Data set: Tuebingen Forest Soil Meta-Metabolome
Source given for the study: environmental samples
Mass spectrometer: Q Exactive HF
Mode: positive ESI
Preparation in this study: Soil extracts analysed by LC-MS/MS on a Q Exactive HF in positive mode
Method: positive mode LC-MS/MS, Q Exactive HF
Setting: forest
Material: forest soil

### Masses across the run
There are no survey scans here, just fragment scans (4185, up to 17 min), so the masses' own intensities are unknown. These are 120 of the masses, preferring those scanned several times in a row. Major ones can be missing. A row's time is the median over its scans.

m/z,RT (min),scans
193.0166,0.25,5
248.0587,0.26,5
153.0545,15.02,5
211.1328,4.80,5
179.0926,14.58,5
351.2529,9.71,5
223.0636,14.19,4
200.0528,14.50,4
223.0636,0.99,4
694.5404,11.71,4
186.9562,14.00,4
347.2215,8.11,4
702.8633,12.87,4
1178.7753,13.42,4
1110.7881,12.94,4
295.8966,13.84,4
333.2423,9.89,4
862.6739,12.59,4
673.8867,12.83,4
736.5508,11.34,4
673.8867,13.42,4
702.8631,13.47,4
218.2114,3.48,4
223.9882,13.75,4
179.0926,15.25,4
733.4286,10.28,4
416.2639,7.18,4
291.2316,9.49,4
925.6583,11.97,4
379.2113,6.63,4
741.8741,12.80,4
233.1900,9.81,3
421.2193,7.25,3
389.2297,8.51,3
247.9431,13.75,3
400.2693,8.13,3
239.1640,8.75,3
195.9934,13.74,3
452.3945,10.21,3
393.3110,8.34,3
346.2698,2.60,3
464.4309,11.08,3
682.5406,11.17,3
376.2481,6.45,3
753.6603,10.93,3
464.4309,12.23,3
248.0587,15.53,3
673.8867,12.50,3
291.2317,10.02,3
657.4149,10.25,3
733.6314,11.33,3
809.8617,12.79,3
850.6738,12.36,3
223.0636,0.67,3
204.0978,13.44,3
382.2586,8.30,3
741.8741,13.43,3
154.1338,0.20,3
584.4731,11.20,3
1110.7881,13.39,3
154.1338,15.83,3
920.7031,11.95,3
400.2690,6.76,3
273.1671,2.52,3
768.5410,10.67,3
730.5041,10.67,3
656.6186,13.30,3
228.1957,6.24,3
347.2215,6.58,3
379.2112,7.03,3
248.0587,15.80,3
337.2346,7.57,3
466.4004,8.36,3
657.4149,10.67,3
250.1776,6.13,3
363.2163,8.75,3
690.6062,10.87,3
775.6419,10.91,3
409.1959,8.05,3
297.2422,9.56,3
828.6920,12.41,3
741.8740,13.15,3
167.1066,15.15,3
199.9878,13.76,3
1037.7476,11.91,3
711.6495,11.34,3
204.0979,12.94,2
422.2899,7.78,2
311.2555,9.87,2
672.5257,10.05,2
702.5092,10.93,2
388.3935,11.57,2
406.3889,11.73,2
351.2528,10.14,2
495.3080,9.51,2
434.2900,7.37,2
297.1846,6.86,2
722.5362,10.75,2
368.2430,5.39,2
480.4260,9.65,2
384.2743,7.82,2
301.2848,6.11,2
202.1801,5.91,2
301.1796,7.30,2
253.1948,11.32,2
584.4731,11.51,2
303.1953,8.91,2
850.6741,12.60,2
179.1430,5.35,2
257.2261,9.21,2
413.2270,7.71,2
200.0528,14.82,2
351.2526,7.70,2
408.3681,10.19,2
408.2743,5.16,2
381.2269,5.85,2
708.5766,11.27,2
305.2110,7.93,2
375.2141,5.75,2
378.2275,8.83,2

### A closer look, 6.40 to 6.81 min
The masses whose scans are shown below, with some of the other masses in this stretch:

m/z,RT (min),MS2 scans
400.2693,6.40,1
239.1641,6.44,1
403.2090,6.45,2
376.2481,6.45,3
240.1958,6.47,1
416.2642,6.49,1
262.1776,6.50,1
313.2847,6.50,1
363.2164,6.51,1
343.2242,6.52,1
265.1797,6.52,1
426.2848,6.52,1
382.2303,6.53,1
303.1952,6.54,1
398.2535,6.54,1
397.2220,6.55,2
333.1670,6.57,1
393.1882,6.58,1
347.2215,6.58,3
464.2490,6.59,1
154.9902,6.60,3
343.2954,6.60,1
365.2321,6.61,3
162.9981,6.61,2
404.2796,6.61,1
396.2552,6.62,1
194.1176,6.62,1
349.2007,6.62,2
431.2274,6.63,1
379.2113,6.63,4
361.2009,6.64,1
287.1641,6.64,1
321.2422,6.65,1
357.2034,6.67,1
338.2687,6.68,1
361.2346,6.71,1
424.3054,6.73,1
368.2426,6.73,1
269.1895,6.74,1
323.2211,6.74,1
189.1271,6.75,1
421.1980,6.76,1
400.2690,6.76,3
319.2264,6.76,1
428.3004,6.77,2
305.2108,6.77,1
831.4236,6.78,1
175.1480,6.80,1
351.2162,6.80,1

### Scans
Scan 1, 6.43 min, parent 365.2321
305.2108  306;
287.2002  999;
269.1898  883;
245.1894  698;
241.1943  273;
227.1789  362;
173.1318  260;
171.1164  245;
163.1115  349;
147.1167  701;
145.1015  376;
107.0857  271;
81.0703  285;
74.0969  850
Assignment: Ion C21H33O5+, likely [M+H]+ of C21H32O5; structure open. Estimated probability 0.90.
Peak assignments: 81.0703 = C6H9+; 107.0857 = C8H11+; 145.1015 = C11H13+; 147.1167 = C11H15+; 163.1115 = C11H15O+; 171.1164 = C13H15+; 173.1318 = C13H17+; 227.1789 = C17H23+; 245.1894 = C17H25O+; 269.1898 = C19H25O+; 287.2002 = C19H27O2+ (C2H6O3 lost); 305.2108 = C19H29O3+ (C2H4O2 lost)

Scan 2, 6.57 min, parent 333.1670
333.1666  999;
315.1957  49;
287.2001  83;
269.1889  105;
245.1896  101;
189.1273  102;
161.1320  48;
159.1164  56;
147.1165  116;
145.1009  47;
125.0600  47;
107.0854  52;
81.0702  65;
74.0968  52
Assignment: The ion is C17H26NaO5+. This ion alone may not settle the call. Estimated probability 0.97.
Peak assignments: 81.0702 = C6H9+; 107.0854 = C8H11+; 125.0600 = C7H9O2+; 145.1009 = C11H13+; 147.1165 = C11H15+; 159.1164 = C12H15+; 161.1320 = C12H17+; 189.1273 = C13H17O+; 333.1666 = precursor

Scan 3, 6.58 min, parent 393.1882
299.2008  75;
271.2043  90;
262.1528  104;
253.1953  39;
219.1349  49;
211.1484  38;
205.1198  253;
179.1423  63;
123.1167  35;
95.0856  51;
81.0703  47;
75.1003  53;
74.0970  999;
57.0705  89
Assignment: Tentative composition C19H30NaO7+. This ion alone may not settle the call. Much of the strong signal is not assigned to this ion.

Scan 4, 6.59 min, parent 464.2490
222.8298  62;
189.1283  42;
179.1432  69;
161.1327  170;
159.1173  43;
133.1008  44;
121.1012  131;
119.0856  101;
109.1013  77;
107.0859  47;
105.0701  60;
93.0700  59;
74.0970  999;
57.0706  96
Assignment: Tentative composition C21H38NO10+. Estimated probability 0.79.
Peak assignments: 57.0706 = C4H9+; 93.0700 = C7H9+; 105.0701 = C8H9+; 107.0859 = C8H11+; 109.1013 = C8H13+; 119.0856 = C9H11+; 159.1173 = C12H15+; 161.1327 = C12H17+; 179.1432 = C12H19O+; 189.1283 = C13H17O+

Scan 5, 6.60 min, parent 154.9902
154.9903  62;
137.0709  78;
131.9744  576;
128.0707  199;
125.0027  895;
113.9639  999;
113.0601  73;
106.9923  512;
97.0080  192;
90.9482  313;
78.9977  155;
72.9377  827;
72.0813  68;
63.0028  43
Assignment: Likely iron adduct ion: FeC4H7N2O+. Estimated probability 0.90.

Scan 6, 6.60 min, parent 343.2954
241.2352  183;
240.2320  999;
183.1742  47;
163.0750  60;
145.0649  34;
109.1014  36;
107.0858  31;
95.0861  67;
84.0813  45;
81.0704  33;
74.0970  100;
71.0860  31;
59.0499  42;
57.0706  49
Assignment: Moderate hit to Lauramidopropyl betaine, C(CCC)CCCCCCCC(=O)NCCC[N+](C)(C)CC(=O)[O-]; C19H38N2O3 as [M+H]+. The formula is firmer than the structure. Branching and double-bond position are not determined by this spectrum. Compound class: Organic acids and derivatives / Carboxylic acids and derivatives.
Peak assignments: 57.0706 = C4H9+; 71.0860 = C5H11+; 81.0704 = C6H9+; 95.0861 = C7H11+; 109.1014 = C8H13+; 183.1742 = C12H23O+; 240.2320 = C15H30NO+

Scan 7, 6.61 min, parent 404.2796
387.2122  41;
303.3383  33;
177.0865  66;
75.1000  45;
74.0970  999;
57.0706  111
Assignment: Tentative composition C24H38NO4+. This ion alone may not settle the call. Estimated probability 0.61.
Peak assignments: 57.0706 = C4H9+; 74.0970 = C4H12N+

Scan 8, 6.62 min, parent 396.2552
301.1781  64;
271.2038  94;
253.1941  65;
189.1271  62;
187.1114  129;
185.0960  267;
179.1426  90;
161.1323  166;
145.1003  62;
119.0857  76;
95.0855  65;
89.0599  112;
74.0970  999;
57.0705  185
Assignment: Low-mass fragments fit 161.1323 C12H17+, 119.0857 C9H11+, 95.0855 C7H11+, 89.0599 C4H9O2+.

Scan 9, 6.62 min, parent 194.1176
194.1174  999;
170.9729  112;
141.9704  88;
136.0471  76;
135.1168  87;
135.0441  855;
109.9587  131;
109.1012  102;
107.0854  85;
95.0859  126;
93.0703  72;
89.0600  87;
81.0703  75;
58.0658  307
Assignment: Ion C11H16NO2+, likely [M+H]+ of C11H15NO2; structure open. Estimated probability 0.82.
Peak assignments: 58.0658 = C3H8N+; 81.0703 = C6H9+; 93.0703 = C7H9+; 95.0859 = C7H11+ (C4H5NO2 lost); 107.0854 = C8H11+ (C3H5NO2 lost); 109.1012 = C8H13+ (C3H3NO2 lost); 135.0441 = C8H7O2+ (C3H9N lost); 135.1168 = C10H15+ (CHNO2 lost); 194.1174 = precursor

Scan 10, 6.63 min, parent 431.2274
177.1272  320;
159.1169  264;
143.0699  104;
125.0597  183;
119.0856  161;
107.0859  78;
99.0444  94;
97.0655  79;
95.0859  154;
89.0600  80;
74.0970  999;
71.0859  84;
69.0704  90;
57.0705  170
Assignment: Low-mass fragments fit 159.1169 C12H15+, 125.0597 C7H9O2+, 119.0856 C9H11+, 107.0859 C8H11+, 99.0444 C5H7O2+, 95.0859 C7H11+, 89.0600 C4H9O2+, 71.0859 C5H11+.

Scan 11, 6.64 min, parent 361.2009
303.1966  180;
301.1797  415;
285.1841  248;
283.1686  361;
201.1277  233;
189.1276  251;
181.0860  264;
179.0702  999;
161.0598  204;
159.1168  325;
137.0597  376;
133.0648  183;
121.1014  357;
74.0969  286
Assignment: Ion C21H29O5+, likely [M+H]+ of C21H28O5; structure open. Estimated probability 0.97.
Peak assignments: 133.0648 = C9H9O+; 137.0597 = C8H9O2+; 159.1168 = C12H15+; 161.0598 = C10H9O2+; 179.0702 = C10H11O3+; 181.0860 = C10H13O3+; 189.1276 = C13H17O+; 201.1277 = C14H17O+; 283.1686 = C19H23O2+ (C2H6O3 lost); 301.1797 = C19H25O3+ (C2H4O2 lost); 303.1966 = C19H27O3+ (C2H2O2 lost)

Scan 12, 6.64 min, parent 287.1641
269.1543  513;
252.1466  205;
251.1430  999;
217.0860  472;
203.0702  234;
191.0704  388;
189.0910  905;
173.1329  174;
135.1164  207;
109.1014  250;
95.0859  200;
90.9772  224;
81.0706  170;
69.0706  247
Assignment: The ion is C18H23O3+. Estimated probability 1.00.
Peak assignments: 69.0706 = C5H9+; 81.0706 = C6H9+; 95.0859 = C7H11+; 109.1014 = C8H13+; 135.1164 = C10H15+; 173.1329 = C13H17+; 189.0910 = C12H13O2+ (C6H10O lost); 191.0704 = C11H11O3+ (C7H12 lost); 203.0702 = C12H11O3+ (C6H12 lost); 217.0860 = C13H13O3+ (C5H10 lost); 251.1430 = C18H19O+ (2 H2O lost); 269.1543 = C18H21O2+ (H2O lost)

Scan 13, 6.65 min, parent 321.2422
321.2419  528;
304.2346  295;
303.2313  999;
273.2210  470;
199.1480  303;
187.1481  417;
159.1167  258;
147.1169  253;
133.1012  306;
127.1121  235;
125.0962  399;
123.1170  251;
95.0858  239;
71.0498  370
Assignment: Ion C20H33O3+, likely [M+H]+ of C20H32O3; structure open. Estimated probability 0.84.
Peak assignments: 71.0498 = C4H7O+; 95.0858 = C7H11+; 123.1170 = C9H15+; 125.0962 = C8H13O+; 127.1121 = C8H15O+; 147.1169 = C11H15+; 159.1167 = C12H15+; 187.1481 = C14H19+; 273.2210 = C19H29O+ (CH4O2 lost); 303.2313 = C20H31O2+ (H2O lost); 321.2419 = precursor

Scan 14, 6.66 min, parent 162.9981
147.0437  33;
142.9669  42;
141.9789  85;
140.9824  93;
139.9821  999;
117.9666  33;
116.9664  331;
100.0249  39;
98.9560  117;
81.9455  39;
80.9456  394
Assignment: Reads as inorganic or metal-containing ion. Estimated probability 0.80.

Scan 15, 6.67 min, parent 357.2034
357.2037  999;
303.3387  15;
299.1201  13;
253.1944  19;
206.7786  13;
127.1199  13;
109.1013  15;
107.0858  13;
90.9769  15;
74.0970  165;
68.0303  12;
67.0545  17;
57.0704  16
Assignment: The ion is C20H30NaO4+. This scan alone may not settle the call.

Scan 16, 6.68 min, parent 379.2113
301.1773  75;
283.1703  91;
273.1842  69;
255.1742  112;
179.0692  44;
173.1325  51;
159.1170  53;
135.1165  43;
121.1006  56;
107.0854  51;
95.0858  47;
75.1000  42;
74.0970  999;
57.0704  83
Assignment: Ion C21H31O6+, likely [M+H]+ of C21H30O6; structure open. Much of the strong signal is not assigned to this ion.

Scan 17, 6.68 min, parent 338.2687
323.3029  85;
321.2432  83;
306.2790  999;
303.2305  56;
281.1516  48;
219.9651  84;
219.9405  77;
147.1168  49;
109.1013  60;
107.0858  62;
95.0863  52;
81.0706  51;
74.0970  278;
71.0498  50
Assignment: Comes out with scan 13, and together they fit one molecule, C20H32O3, as [M+H]+ there and [M+NH4]+ here. So this ion is probably C20H36NO3+.

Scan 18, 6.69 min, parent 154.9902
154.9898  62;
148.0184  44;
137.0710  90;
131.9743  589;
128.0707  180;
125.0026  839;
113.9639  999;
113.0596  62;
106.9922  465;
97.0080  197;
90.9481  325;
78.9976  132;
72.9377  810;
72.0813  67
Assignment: Likely iron adduct ion: FeC4H7N2O+. Estimated probability 0.90.

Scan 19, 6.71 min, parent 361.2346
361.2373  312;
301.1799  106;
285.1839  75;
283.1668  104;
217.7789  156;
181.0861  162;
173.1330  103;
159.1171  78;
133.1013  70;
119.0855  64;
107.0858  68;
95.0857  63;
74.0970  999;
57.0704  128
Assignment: The ion is C20H34NaO4+. This scan alone may not settle the call. Much of the strong signal is not assigned to this ion.

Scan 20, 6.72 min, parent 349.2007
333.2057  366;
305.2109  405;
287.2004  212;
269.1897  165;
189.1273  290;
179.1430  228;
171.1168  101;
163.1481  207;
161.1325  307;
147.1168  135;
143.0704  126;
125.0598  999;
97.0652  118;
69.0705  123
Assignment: Ion C20H29O5+, likely [M+H]+ of C20H28O5; structure open. Estimated probability 0.81.
Peak assignments: 69.0705 = C5H9+; 97.0652 = C6H9O+; 125.0598 = C7H9O2+; 143.0704 = C7H11O3+; 147.1168 = C11H15+; 161.1325 = C12H17+; 163.1481 = C12H19+; 171.1168 = C13H15+; 179.1430 = C12H19O+; 189.1273 = C13H17O+; 269.1897 = C19H25O+ (CH4O4 lost); 287.2004 = C19H27O2+ (CH2O3 lost); 305.2109 = C19H29O3+ (CO2 lost)
Chance of each structure for C20H28O5 [M+H]+: CC1CC(O)C2(C)C(C(=O)O)=CCCC2C1(C)CCC1=CCOC1=O, p=7%; COC1=C(C)C(=O)C2(C)C(C(C)=CCC(C)C)C3C=C(C)C2(OO3)O1, p=4%; not listed, p=89%

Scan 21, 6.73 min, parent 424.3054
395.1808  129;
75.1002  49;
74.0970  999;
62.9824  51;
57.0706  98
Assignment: Tentative composition C24H42NO5+. This scan alone may not settle the call. Estimated probability 0.85.
Peak assignments: 57.0706 = C4H9+; 74.0970 = C4H12N+

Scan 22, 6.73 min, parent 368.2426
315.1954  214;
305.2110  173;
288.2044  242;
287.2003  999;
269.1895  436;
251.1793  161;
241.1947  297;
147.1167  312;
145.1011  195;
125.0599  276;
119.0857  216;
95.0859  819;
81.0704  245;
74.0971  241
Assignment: The ion is C20H34NO5+. Estimated probability 1.00.
Peak assignments: 81.0704 = C6H9+; 95.0859 = C7H11+; 119.0857 = C9H11+; 125.0599 = C7H9O2+; 145.1011 = C11H13+; 147.1167 = C11H15+; 241.1947 = C18H25+; 251.1793 = C19H23+; 269.1895 = C19H25O+; 287.2003 = C19H27O2+; 305.2110 = C19H29O3+ (CH5NO2 lost); 315.1954 = C20H27O3+ (2 H2O + NH3 lost)

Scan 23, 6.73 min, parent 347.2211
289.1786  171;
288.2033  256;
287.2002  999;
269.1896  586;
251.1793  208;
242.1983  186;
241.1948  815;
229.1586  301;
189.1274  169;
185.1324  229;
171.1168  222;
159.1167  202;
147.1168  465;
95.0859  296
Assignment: The ion is C21H31O4+. Estimated probability 1.00.
Peak assignments: 95.0859 = C7H11+; 147.1168 = C11H15+; 159.1167 = C12H15+; 171.1168 = C13H15+; 185.1324 = C14H17+; 189.1274 = C13H17O+; 229.1586 = C16H21O+; 241.1948 = C18H25+; 251.1793 = C19H23+; 269.1896 = C19H25O+ (C2H6O3 lost); 287.2002 = C19H27O2+ (C2H4O2 lost)

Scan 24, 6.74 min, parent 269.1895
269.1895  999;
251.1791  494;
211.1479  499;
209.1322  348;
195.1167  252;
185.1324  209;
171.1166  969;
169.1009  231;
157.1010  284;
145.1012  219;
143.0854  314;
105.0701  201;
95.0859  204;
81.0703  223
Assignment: The ion is C19H25O+. Estimated probability 1.00.
Peak assignments: 81.0703 = C6H9+; 95.0859 = C7H11+; 105.0701 = C8H9+; 143.0854 = C11H11+; 145.1012 = C11H13+; 157.1010 = C12H13+; 169.1009 = C13H13+; 171.1166 = C13H15+ (C6H10O lost); 185.1324 = C14H17+ (C5H8O lost); 195.1167 = C15H15+ (C4H10O lost); 209.1322 = C16H17+ (C3H8O lost); 211.1479 = C16H19+ (C3H6O lost); 251.1791 = C19H23+ (H2O lost); 269.1895 = precursor

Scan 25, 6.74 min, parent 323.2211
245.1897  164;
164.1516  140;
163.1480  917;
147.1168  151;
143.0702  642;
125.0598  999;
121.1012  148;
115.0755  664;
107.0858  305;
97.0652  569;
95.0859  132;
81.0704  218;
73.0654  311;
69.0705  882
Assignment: Tentative composition C19H31O4+. Estimated probability 0.76.
Peak assignments: 69.0705 = C5H9+; 73.0654 = C4H9O+; 81.0704 = C6H9+; 95.0859 = C7H11+; 97.0652 = C6H9O+; 107.0858 = C8H11+; 115.0755 = C6H11O2+; 125.0598 = C7H9O2+; 143.0702 = C7H11O3+; 147.1168 = C11H15+; 163.1480 = C12H19+; 245.1897 = C17H25O+ (C2H6O3 lost)

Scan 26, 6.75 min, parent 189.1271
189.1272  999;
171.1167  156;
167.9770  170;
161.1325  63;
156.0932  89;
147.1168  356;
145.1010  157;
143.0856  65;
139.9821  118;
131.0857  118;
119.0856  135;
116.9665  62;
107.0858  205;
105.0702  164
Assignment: The ion is C13H17O+. Estimated probability 0.93.
Peak assignments: 105.0702 = C8H9+ (C5H8O lost); 107.0858 = C8H11+ (C5H6O lost); 119.0856 = C9H11+ (C4H6O lost); 131.0857 = C10H11+ (C3H6O lost); 143.0856 = C11H11+ (C2H6O lost); 145.1010 = C11H13+ (C2H4O lost); 147.1168 = C11H15+ (C2H2O lost); 156.0932 = C12H12+•; 161.1325 = C12H17+ (CO lost); 171.1167 = C13H15+ (H2O lost); 189.1272 = precursor

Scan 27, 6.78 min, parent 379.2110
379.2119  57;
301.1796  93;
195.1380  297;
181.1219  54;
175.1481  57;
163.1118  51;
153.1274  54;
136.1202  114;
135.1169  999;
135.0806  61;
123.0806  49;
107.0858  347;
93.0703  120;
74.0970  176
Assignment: Ion C21H31O6+, likely [M+H]+ of C21H30O6; structure open. Estimated probability 0.85.
Peak assignments: 93.0703 = C7H9+; 107.0858 = C8H11+; 123.0806 = C8H11O+; 135.0806 = C9H11O+; 135.1169 = C10H15+; 153.1274 = C10H17O+; 163.1118 = C11H15O+; 175.1481 = C13H19+; 181.1219 = C11H17O2+; 195.1380 = C12H19O2+; 301.1796 = C19H25O3+ (C2H6O3 lost); 379.2119 = precursor

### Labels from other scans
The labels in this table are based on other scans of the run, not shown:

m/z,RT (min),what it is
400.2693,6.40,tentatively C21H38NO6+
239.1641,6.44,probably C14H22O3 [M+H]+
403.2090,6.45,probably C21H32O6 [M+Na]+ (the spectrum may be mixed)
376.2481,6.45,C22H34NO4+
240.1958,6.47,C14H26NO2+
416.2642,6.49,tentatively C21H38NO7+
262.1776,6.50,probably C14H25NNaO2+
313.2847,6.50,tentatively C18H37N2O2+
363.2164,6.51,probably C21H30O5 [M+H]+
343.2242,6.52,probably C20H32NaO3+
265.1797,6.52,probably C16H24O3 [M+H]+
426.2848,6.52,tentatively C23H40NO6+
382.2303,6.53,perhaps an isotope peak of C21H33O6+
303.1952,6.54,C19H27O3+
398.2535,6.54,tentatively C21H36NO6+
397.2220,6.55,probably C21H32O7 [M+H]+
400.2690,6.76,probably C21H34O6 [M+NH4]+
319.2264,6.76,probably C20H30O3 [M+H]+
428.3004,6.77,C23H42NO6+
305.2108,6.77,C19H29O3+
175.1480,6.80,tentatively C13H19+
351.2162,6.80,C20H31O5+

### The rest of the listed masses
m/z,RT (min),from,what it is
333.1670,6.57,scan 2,probably C17H26NaO5+
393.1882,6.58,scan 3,tentatively C19H30NaO7+ (the spectrum may be mixed)
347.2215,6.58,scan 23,C21H31O4+
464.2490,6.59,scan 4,tentatively C21H38NO10+
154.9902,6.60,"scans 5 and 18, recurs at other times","probably an iron adduct ion (perhaps background, or a peak's tail)"
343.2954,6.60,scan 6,"tentatively Lauramidopropyl betaine or an isomer, C19H38N2O3 [M+H]+, usually a lab contaminant"
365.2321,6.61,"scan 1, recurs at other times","probably C21H32O5 [M+H]+ (perhaps background, or a peak's tail)"
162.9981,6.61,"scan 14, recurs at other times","probably an inorganic or metal-containing ion (perhaps background, or a peak's tail)"
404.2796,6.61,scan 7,tentatively C24H38NO4+
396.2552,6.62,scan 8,unknown
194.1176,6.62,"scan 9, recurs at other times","probably C11H15NO2 [M+H]+ (perhaps background, or a peak's tail)"
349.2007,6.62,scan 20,probably C20H28O5 [M+H]+
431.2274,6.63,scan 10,unknown
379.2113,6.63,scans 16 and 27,probably C21H30O6 [M+H]+ (the spectrum may be mixed)
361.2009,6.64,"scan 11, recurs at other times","probably C21H28O5 [M+H]+ (perhaps background, or a peak's tail)"
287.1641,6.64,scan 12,C18H23O3+
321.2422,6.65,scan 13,probably C20H32O3 [M+H]+
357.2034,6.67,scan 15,probably C20H30NaO4+
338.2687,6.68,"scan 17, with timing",probably [M+NH4]+ of the molecule that gives 321.2422 (C20H32O3)
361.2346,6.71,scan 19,probably C20H34NaO4+ (the spectrum may be mixed)
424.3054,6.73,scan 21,tentatively C24H42NO5+
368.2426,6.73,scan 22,C20H34NO5+
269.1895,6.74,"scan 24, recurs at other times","C19H25O+ (perhaps background, or a peak's tail)"
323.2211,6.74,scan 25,tentatively C19H31O4+
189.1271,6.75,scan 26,C13H17O+
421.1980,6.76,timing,probably [M+K]+ of the molecule that gives 400.2690 (C21H34O6)
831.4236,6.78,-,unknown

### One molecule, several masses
- At 6.65 min, 2 masses probably come from one molecule, C20H32O3: 321.2422 [M+H]+ and 338.2687 [M+NH4]+.
- At 6.76 min, 2 masses probably come from one molecule, C21H34O6: 400.2690 [M+NH4]+ and 421.1980 [M+K]+.